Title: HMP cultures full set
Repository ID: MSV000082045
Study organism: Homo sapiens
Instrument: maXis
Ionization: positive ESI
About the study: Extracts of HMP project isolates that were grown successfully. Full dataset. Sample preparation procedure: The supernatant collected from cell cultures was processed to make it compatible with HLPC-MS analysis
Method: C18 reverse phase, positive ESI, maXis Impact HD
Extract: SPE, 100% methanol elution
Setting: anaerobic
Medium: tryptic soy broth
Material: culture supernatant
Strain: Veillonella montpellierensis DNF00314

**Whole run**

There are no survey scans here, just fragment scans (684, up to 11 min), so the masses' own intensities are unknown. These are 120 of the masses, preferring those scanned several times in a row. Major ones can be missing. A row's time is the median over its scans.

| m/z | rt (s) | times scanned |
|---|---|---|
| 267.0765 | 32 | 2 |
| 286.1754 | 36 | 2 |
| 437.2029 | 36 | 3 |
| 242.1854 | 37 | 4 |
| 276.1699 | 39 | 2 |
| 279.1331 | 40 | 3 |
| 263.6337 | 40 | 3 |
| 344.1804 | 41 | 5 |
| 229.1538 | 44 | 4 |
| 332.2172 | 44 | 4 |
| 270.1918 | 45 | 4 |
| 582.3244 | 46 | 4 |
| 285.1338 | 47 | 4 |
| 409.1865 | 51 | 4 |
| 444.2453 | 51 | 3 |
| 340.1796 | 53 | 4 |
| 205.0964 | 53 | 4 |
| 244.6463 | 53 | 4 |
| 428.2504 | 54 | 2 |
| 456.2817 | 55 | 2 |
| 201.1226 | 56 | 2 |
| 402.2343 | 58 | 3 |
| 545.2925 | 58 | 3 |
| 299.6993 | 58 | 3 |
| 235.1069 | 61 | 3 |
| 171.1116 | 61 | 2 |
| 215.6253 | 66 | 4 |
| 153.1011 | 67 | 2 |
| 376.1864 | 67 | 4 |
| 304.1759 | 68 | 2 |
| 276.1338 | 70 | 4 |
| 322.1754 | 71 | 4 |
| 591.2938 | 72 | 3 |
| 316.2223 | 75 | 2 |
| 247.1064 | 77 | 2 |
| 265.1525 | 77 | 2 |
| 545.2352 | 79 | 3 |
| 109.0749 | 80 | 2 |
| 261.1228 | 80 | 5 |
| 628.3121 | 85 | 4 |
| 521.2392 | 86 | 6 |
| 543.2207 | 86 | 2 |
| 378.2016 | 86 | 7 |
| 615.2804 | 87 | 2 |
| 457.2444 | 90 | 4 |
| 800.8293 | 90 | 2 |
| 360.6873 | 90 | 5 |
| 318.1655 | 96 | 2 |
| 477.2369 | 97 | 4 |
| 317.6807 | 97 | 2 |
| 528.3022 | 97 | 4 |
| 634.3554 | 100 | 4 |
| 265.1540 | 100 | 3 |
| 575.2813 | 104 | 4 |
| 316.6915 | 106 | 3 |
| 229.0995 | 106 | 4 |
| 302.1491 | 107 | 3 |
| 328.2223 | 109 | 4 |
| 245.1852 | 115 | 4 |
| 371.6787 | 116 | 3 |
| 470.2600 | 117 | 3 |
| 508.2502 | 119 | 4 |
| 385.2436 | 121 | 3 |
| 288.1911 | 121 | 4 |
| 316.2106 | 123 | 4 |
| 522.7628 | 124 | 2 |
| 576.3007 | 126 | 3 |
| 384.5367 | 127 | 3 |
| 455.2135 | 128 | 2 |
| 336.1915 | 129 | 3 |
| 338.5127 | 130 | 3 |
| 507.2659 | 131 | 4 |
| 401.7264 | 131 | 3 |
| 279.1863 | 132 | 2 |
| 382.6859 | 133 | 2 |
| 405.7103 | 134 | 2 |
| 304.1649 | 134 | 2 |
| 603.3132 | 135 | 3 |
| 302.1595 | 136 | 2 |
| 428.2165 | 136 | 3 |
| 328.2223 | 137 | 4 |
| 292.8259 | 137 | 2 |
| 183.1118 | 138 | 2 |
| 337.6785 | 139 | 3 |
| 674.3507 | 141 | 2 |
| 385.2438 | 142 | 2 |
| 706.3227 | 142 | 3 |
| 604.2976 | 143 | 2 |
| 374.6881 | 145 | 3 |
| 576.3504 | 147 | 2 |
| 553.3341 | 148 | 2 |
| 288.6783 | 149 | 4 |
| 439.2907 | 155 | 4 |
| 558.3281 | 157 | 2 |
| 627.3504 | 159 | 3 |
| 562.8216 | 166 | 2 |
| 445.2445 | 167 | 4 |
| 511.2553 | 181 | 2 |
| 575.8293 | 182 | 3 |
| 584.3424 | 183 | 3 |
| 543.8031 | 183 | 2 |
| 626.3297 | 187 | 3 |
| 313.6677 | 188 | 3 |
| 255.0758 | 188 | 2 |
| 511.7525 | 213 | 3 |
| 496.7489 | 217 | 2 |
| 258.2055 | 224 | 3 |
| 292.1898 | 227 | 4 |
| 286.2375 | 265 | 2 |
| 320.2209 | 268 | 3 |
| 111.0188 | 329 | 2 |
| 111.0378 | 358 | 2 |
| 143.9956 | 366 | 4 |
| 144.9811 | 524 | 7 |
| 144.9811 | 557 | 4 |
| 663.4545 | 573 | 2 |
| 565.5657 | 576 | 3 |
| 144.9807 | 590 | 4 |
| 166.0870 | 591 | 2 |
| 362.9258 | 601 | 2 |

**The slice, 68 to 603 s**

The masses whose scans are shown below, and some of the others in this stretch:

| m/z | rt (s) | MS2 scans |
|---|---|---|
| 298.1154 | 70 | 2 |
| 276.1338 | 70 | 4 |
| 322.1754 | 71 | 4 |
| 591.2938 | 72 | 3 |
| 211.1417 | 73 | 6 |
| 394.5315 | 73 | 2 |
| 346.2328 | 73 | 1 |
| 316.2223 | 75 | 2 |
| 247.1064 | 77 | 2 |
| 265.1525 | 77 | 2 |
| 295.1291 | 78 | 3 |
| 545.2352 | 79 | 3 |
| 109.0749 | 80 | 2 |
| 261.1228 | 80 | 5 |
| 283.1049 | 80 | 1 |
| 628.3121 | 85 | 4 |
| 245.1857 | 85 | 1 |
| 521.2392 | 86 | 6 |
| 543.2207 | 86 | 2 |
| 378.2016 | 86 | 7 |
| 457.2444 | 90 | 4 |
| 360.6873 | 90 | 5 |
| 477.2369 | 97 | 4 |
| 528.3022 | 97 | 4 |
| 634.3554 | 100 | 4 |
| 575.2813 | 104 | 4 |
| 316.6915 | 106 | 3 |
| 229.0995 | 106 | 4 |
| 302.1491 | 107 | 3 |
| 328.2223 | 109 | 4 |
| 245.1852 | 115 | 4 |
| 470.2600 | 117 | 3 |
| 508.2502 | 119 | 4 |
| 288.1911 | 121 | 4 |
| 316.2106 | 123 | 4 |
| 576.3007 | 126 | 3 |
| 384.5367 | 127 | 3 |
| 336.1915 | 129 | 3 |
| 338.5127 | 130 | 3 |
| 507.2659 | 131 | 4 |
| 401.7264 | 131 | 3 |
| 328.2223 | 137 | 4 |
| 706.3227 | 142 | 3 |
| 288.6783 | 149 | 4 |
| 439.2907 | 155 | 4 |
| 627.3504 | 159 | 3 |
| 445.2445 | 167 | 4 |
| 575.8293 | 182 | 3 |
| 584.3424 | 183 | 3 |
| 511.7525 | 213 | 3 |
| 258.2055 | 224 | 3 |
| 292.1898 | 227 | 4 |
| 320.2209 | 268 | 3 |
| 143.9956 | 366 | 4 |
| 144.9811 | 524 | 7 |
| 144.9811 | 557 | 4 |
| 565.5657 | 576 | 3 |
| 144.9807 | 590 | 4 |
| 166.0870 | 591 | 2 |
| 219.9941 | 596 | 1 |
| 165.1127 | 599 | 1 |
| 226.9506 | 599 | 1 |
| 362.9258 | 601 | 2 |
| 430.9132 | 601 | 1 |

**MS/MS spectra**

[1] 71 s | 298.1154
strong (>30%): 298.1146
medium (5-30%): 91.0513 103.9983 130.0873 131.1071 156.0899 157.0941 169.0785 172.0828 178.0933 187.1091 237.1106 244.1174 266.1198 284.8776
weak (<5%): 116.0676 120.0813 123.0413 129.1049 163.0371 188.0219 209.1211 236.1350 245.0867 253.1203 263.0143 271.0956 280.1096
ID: Tentative composition C14H17N3NaO3+. This ion alone may not settle the call.

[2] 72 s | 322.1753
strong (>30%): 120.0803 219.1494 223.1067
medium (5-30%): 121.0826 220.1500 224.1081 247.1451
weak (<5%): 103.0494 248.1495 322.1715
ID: Likely Val-Phe-Gly, CC(C)C(N)C(=O)NC(Cc1ccccc1)C(=O)NCC(=O)O or a close isomer (C16H23N3O4, [M+H]+).
Assigned peaks: m/z 219.1494 C13H19N2O+; m/z 223.1067 C11H15N2O3+ loss of C5H9NO; m/z 247.1451 C14H19N2O2+ loss of C2H5NO2

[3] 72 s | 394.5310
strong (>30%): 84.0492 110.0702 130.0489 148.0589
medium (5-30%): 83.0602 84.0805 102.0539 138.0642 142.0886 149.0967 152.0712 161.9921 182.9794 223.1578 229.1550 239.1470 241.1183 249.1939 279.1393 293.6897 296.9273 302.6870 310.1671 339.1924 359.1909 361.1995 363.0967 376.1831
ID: Fragments with one fitting formula: 152.0712 C8H10NO2+, 149.0967 C10H13O+, 102.0539 C4H8NO2+, 84.0805 C5H10N+, 83.0602 C4H7N2+. Often a marker: 84.0805 (lysine or pipecolate immonium); isomers are possible.

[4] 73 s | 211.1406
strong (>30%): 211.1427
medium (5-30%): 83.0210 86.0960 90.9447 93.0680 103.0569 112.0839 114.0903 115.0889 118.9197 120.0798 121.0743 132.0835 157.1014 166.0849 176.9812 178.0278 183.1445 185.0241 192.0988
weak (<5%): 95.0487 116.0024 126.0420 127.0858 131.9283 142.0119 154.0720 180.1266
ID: Neutral losses: CO to 183.1445. Fragments with one fitting formula: 86.0960 C5H12N+. Often a marker: 86.0960 (leucine or isoleucine immonium); isomers are possible.

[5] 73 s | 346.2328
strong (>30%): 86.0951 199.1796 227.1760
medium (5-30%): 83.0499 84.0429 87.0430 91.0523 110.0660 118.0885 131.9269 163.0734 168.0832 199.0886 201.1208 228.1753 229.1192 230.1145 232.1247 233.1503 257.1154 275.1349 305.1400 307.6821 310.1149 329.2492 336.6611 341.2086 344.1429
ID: Tentative composition C16H32N3O5+. This scan alone may not settle the call.
Ranked candidates for C16H31N3O5 [M+H]+: Ile-Ile-Thr, CCC(C)C(N)C(=O)NC(C(=O)NC(C(=O)O)C(C)O)C(C)CC, p=0.06; CCC(C)C(N)C(=O)NC(C(=O)NC(CCO)C(=O)O)C(C)CC (in silico), p=0.03; Leu-Leu-Thr, CC(C)CC(N)C(=O)NC(CC(C)C)C(=O)NC(C(=O)O)C(C)O, p=0.03; not listed, p=0.88
Assigned peaks: m/z 83.0499 C5H7O+; m/z 84.0429 C4H6NO+; m/z 86.0951 C5H12N+; m/z 87.0430 C4H7O2+; m/z 199.1796 C11H23N2O+; m/z 227.1760 C12H23N2O2+; m/z 229.1192 C10H17N2O4+; m/z 233.1503 C10H21N2O4+

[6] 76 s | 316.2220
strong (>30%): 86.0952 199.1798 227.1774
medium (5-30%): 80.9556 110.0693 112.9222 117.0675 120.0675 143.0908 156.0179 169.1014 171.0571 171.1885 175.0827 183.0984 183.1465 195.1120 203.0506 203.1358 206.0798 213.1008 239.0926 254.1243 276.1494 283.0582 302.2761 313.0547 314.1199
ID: Likely formula C15H29N3O4 ([M+H]+, ion C15H30N3O4+). This scan alone may not settle the call.
Ranked candidates for C15H29N3O4 [M+H]+: Leu-Leu-Ala, CC(C)CC(N)C(=O)NC(CC(C)C)C(=O)NC(C)C(=O)O, p=0.15; Ile-Ile-Ala, CCC(C)C(N)C(=O)NC(C(=O)NC(C)C(=O)O)C(C)CC, p=0.08; Ile-Leu-Ala, CCC(C)C(N)C(=O)NC(CC(C)C)C(=O)NC(C)C(=O)O, p=0.07; Leu-Ile-Ala, CCC(C)C(NC(=O)C(N)CC(C)C)C(=O)NC(C)C(=O)O, p=0.06; Leu-Ala-Leu, CC(C)CC(N)C(=O)NC(C)C(=O)NC(CC(C)C)C(=O)O, p=0.04; not listed, p=0.60
Assigned peaks: m/z 86.0952 C5H12N+; m/z 169.1014 C13H13+; m/z 199.1798 C11H23N2O+

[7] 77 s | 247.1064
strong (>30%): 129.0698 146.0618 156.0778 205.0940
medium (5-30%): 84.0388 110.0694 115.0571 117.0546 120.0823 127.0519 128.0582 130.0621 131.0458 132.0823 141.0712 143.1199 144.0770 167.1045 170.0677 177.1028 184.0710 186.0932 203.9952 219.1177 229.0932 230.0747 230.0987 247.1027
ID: Tentative composition C13H15N2O3+.

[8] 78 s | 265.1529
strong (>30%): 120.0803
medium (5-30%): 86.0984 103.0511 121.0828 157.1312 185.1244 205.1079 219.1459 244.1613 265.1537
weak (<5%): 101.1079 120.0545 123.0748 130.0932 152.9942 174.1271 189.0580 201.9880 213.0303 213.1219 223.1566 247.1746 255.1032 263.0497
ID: Likely formula C14H20N2O3 ([M+H]+, ion C14H21N2O3+). This scan alone may not settle the call.
Ranked candidates for C14H20N2O3 [M+H]+: Phenylalanylvaline, CC(C)C(NC(=O)C(N)Cc1ccccc1)C(=O)O, p=0.13; not listed, p=0.87
Assigned peaks: m/z 101.1079 C5H13N2+; m/z 103.0511 C3H7N2O2+; m/z 265.1537 C14H21N2O3+ (precursor)

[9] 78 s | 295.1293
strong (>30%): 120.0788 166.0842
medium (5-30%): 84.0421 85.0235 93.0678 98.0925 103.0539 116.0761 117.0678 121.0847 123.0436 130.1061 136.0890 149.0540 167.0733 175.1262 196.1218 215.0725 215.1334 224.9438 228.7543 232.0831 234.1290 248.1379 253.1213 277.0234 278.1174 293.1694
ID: Tentatively Glutamylphenylalanine, NC(CCC(=O)NC(Cc1ccccc1)C(=O)O)C(=O)O (C14H18N2O5, [M+H]+). Likely class: Carboxylic acids and derivatives.
Ranked candidates for C14H18N2O5 [M+H]+: Glutamylphenylalanine, NC(CCC(=O)NC(Cc1ccccc1)C(=O)O)C(=O)O, p=0.58; not listed, p=0.42
Assigned peaks: m/z 103.0539 C8H7+; m/z 123.0436 C7H7O2+; m/z 149.0540 C4H9N2O4+

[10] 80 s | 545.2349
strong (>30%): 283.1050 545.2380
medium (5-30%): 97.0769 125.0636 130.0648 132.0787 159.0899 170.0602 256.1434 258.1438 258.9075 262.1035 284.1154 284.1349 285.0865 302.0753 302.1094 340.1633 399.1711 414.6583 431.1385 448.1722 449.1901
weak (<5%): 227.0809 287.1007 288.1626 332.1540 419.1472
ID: Tentative composition C25H33N6O8+. This scan alone may not settle the call.
Assigned peaks: m/z 97.0769 C5H9N2+; m/z 130.0648 C9H8N+; m/z 170.0602 C11H8NO+; m/z 227.0809 C13H11N2O2+; m/z 256.1434 C15H18N3O+; m/z 258.1438 C11H20N3O4+; m/z 262.1035 C9H16N3O6+; m/z 287.1007 C15H15N2O4+; m/z 302.0753 C14H12N3O5+; m/z 302.1094 C10H16N5O6+; m/z 332.1540 C12H22N5O6+; m/z 340.1633 C19H22N3O3+; m/z 399.1711 C16H25N5O7+•; m/z 448.1722 C21H26N3O8+ loss of C4H7N3; m/z 545.2380 C25H33N6O8+ (precursor)

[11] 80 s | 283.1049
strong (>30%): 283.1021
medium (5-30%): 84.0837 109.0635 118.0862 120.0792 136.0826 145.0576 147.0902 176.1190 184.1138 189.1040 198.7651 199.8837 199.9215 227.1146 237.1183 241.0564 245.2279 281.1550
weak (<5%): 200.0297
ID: The ion is C14H16N2NaO3+. This ion alone may not settle the call.
Assigned peaks: m/z 109.0635 C7H9O+; m/z 118.0862 C5H12NO2+; m/z 145.0576 C3H10N2NaO3+; m/z 147.0902 C9H11N2+; m/z 176.1190 C12H16O+•; m/z 200.0297 C9H7NNaO3+ loss of C5H9N; m/z 227.1146 C12H16N2NaO+ loss of C2O2; m/z 241.0564 C11H10N2NaO3+ loss of C3H6; m/z 283.1021 C14H16N2NaO3+ (precursor)

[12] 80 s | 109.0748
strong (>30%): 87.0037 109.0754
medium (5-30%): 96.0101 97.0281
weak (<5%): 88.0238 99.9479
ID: Tentative composition C6H9N2+.

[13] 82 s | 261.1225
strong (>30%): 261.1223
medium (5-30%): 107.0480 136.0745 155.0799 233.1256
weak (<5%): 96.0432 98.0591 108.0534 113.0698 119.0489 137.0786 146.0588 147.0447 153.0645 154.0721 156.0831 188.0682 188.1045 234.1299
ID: Formula C14H16N2O3, ion [M+H]+. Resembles cyclo(tyrosyl-prolyl) (O=C1C(Cc2ccc(O)cc2)N=C(O)C2CCCN12) but not peak for peak; possibly an isomer.
Assigned peaks: m/z 96.0432 C5H6NO+; m/z 98.0591 C5H8NO+; m/z 107.0480 C7H7O+; m/z 113.0698 C5H9N2O+; m/z 119.0489 C8H7O+; m/z 136.0745 C8H10NO+; m/z 147.0447 C9H7O2+; m/z 153.0645 C7H9N2O2+; m/z 154.0721 C7H10N2O2+•; m/z 155.0799 C7H11N2O2+; m/z 261.1223 C14H17N2O3+ (precursor)

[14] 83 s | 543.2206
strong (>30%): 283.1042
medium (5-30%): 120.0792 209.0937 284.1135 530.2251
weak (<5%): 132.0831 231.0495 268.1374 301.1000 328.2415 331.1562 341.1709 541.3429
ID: The ion is C28H32N4NaO6+. This scan alone may not settle the call.
Assigned peaks: m/z 209.0937 C13H14NaO+

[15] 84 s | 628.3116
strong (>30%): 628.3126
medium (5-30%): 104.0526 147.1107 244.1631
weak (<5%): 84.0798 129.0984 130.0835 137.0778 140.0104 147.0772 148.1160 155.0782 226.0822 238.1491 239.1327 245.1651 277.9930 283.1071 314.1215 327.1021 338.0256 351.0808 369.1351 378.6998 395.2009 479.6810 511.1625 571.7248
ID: Likely formula C27H45N7O8S ([M+H]+, ion C27H46N7O8S+). This scan alone may not settle the call.
Ranked candidates for C27H45N7O8S [M+H]+: CSCCC(NC(=O)C(C)NC(=O)C1CCC(=O)N1)C(=O)NC(C)C(=O)N1CCCC1C(=O)NC(CCCCN)C(=O)O (in silico), p=0.16; not listed, p=0.84
Assigned peaks: m/z 84.0798 C5H10N+; m/z 104.0526 C4H10NS+; m/z 147.0772 C5H11N2O3+; m/z 351.0808 C15H15N2O8+; m/z 628.3126 C27H46N7O8S+ (precursor)

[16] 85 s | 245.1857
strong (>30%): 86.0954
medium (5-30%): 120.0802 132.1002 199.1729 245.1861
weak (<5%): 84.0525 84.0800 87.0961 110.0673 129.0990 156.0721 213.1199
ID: Likely formula C12H24N2O3 ([M+H]+, ion C12H25N2O3+). This scan alone may not settle the call.
Assigned peaks: m/z 84.0800 C5H10N+; m/z 86.0954 C5H12N+; m/z 245.1861 C12H25N2O3+ (precursor)

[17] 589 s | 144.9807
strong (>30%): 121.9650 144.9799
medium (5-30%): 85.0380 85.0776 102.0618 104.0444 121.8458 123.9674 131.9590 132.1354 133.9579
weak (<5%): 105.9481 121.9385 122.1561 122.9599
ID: Tentative composition C2H7ClO3P+. This scan alone may not settle the call. Some main peaks are unassigned, so the spectrum may be mixed.

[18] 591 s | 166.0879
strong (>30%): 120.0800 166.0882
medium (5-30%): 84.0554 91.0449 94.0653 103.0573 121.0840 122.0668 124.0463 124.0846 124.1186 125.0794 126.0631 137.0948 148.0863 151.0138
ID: Fragments with one fitting formula: 94.0653 C6H8N+.

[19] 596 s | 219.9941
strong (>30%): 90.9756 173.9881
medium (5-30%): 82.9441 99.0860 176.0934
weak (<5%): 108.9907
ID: Formula candidates: C5H7N3O3PS+, score 0.08. Neutral losses: CH2O2 to 173.9881.

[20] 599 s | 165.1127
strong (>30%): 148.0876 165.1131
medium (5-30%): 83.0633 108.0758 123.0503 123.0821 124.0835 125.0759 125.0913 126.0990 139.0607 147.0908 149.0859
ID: The ion is C8H13N4+. This scan alone may not settle the call.

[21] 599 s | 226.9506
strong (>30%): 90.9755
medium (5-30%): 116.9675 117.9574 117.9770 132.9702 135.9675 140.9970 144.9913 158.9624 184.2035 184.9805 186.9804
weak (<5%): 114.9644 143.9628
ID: Reads as salt cluster ion.

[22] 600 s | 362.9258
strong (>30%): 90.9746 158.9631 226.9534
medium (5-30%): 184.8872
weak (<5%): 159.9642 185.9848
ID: Reads as salt cluster ion.

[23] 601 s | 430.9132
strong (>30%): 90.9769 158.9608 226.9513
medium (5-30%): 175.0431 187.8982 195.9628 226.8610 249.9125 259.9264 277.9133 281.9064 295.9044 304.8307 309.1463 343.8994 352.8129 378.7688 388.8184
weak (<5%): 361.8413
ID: Reads as salt cluster ion.

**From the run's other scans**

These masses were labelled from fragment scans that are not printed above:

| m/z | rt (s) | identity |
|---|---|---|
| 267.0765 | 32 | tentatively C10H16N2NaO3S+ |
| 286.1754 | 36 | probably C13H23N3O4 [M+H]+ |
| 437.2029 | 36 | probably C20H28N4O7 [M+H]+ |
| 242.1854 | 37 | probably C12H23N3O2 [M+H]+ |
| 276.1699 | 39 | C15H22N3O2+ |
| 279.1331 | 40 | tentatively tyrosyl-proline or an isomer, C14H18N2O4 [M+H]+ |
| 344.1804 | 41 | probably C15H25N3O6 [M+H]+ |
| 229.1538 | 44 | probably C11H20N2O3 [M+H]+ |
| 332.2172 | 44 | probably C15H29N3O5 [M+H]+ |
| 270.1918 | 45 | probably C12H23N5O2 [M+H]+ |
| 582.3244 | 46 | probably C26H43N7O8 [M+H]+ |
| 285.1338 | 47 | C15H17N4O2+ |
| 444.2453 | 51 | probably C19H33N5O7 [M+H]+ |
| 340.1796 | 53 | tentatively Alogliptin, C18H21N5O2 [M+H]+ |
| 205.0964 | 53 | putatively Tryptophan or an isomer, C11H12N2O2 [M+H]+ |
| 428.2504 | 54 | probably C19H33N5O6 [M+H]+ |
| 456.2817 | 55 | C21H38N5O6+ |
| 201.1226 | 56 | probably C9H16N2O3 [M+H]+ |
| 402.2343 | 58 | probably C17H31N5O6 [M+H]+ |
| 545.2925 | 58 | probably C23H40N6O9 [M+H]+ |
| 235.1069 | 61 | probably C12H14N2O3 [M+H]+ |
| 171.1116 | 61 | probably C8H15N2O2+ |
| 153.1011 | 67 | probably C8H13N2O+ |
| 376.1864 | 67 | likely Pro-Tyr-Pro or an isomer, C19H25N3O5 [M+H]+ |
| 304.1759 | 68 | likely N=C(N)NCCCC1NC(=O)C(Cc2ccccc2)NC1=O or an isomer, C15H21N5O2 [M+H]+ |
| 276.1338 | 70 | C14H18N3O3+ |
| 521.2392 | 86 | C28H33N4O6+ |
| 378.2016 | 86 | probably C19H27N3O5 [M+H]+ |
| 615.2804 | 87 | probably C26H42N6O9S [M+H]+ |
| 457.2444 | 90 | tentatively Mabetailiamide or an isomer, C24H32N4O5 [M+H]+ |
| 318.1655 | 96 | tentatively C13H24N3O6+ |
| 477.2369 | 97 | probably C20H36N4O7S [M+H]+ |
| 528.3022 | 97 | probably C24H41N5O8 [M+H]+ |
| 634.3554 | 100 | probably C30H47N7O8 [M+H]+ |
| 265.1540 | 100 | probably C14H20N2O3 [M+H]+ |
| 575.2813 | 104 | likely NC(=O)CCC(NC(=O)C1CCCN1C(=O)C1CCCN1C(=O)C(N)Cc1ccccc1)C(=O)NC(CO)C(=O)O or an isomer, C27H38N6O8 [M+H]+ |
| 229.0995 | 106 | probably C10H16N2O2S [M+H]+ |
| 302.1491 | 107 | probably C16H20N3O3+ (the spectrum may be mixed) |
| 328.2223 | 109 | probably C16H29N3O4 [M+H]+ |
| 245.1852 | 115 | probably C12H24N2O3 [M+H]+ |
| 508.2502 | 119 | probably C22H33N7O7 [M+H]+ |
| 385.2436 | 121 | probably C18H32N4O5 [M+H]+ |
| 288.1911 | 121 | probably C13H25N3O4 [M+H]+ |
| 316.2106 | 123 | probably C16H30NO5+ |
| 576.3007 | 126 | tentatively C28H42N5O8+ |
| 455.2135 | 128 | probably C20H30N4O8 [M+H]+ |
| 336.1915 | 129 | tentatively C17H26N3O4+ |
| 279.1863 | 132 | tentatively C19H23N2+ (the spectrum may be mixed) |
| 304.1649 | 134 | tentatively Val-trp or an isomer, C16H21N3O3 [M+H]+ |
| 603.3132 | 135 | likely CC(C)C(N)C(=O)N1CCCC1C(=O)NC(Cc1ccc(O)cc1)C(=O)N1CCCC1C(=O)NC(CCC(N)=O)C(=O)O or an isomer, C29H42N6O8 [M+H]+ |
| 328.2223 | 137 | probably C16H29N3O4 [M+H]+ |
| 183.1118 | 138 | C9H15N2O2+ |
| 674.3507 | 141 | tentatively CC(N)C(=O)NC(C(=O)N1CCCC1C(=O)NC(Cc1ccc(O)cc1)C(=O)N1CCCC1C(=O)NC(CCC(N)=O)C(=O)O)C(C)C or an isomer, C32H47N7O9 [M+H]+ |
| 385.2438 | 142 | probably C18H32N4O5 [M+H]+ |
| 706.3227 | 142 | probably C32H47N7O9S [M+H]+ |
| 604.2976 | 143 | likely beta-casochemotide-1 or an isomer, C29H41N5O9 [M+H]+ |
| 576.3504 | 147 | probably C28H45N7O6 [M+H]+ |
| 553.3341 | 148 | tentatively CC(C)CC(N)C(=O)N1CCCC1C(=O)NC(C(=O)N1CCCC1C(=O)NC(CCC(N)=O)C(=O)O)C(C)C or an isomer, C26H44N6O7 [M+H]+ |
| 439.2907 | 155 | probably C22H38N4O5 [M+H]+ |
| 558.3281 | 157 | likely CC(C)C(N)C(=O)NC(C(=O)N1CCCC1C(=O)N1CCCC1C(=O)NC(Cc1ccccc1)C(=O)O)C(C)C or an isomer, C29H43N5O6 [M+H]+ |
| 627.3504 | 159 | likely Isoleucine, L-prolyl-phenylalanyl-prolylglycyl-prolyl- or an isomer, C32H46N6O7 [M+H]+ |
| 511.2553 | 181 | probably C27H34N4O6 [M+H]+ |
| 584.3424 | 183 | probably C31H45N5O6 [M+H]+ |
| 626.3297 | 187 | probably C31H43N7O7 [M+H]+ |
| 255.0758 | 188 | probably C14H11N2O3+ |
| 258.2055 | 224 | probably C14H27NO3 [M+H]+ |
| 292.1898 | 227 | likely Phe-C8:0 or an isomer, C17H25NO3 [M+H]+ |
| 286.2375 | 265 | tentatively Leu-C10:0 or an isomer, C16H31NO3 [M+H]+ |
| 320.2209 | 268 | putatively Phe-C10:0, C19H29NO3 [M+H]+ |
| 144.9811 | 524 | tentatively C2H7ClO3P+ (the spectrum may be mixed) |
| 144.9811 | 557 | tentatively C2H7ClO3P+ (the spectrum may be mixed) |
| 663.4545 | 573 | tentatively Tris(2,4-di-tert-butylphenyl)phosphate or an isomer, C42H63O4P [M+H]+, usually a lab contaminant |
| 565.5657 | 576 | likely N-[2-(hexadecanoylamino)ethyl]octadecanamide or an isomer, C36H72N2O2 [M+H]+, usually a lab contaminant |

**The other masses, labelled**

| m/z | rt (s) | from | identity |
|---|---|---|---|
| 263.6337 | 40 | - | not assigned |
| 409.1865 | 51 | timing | probably [2M+H]+ of the molecule that gives 205.0964 (putatively Tryptophan or an isomer) |
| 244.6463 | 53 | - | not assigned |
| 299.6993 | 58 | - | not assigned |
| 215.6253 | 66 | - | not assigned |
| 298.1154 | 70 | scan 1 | tentatively C14H17N3NaO3+ |
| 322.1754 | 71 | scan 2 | likely Val-Phe-Gly or an isomer, C16H23N3O4 [M+H]+ |
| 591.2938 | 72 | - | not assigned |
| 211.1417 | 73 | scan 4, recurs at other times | not assigned (perhaps background, or a peak's tail) |
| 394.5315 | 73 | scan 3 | not assigned |
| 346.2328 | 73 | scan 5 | tentatively C16H32N3O5+ |
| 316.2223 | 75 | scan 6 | probably C15H29N3O4 [M+H]+ |
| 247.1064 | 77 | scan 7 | tentatively C13H15N2O3+ |
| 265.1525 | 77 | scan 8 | probably C14H20N2O3 [M+H]+ |
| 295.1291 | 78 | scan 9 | tentatively Glutamylphenylalanine, C14H18N2O5 [M+H]+ |
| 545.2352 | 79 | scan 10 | tentatively C25H33N6O8+ |
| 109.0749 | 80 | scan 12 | tentatively C6H9N2+ |
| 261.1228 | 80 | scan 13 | tentatively cyclo(tyrosyl-prolyl) or an isomer, C14H16N2O3 [M+H]+ |
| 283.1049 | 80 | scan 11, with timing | probably [M+Na]+ of the molecule that gives 261.1228 (tentatively cyclo(tyrosyl-prolyl) or an isomer) |
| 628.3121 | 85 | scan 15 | probably C27H45N7O8S [M+H]+ |
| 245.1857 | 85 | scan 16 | probably C12H24N2O3 [M+H]+ |
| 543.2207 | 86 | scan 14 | probably C28H32N4NaO6+ |
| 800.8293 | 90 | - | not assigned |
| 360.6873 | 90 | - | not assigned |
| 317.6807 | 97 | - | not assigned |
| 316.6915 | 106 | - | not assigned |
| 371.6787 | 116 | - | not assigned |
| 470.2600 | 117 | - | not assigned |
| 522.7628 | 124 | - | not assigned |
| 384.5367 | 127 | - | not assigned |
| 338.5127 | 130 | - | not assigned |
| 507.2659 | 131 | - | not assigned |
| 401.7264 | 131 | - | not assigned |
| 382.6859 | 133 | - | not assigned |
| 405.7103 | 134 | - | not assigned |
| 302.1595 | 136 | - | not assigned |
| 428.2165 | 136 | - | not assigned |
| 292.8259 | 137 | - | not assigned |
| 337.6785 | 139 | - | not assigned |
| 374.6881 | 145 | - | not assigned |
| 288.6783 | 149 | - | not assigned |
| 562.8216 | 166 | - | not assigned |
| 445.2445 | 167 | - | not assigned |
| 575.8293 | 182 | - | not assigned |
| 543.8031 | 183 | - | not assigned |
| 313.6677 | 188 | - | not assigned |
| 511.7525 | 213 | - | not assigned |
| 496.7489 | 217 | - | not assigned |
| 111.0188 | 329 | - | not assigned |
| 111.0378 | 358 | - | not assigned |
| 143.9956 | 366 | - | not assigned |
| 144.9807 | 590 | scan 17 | tentatively C2H7ClO3P+ (the spectrum may be mixed) |
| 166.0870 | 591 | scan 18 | not assigned |
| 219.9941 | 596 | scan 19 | not assigned |
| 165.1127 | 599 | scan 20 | probably C8H13N4+ |
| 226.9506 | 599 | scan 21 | probably a salt cluster ion |
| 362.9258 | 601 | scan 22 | probably a salt cluster ion |
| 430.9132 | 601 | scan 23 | probably a salt cluster ion |

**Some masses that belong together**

- At 53 s, 2 masses probably come from one molecule, putatively Tryptophan or an isomer (C11H12N2O2): 205.0964 [M+H]+ and 409.1865 [2M+H]+.
- At 80 s, 2 masses probably come from one molecule, tentatively cyclo(tyrosyl-prolyl) or an isomer (C14H16N2O3): 261.1228 [M+H]+ and 283.1049 [M+Na]+.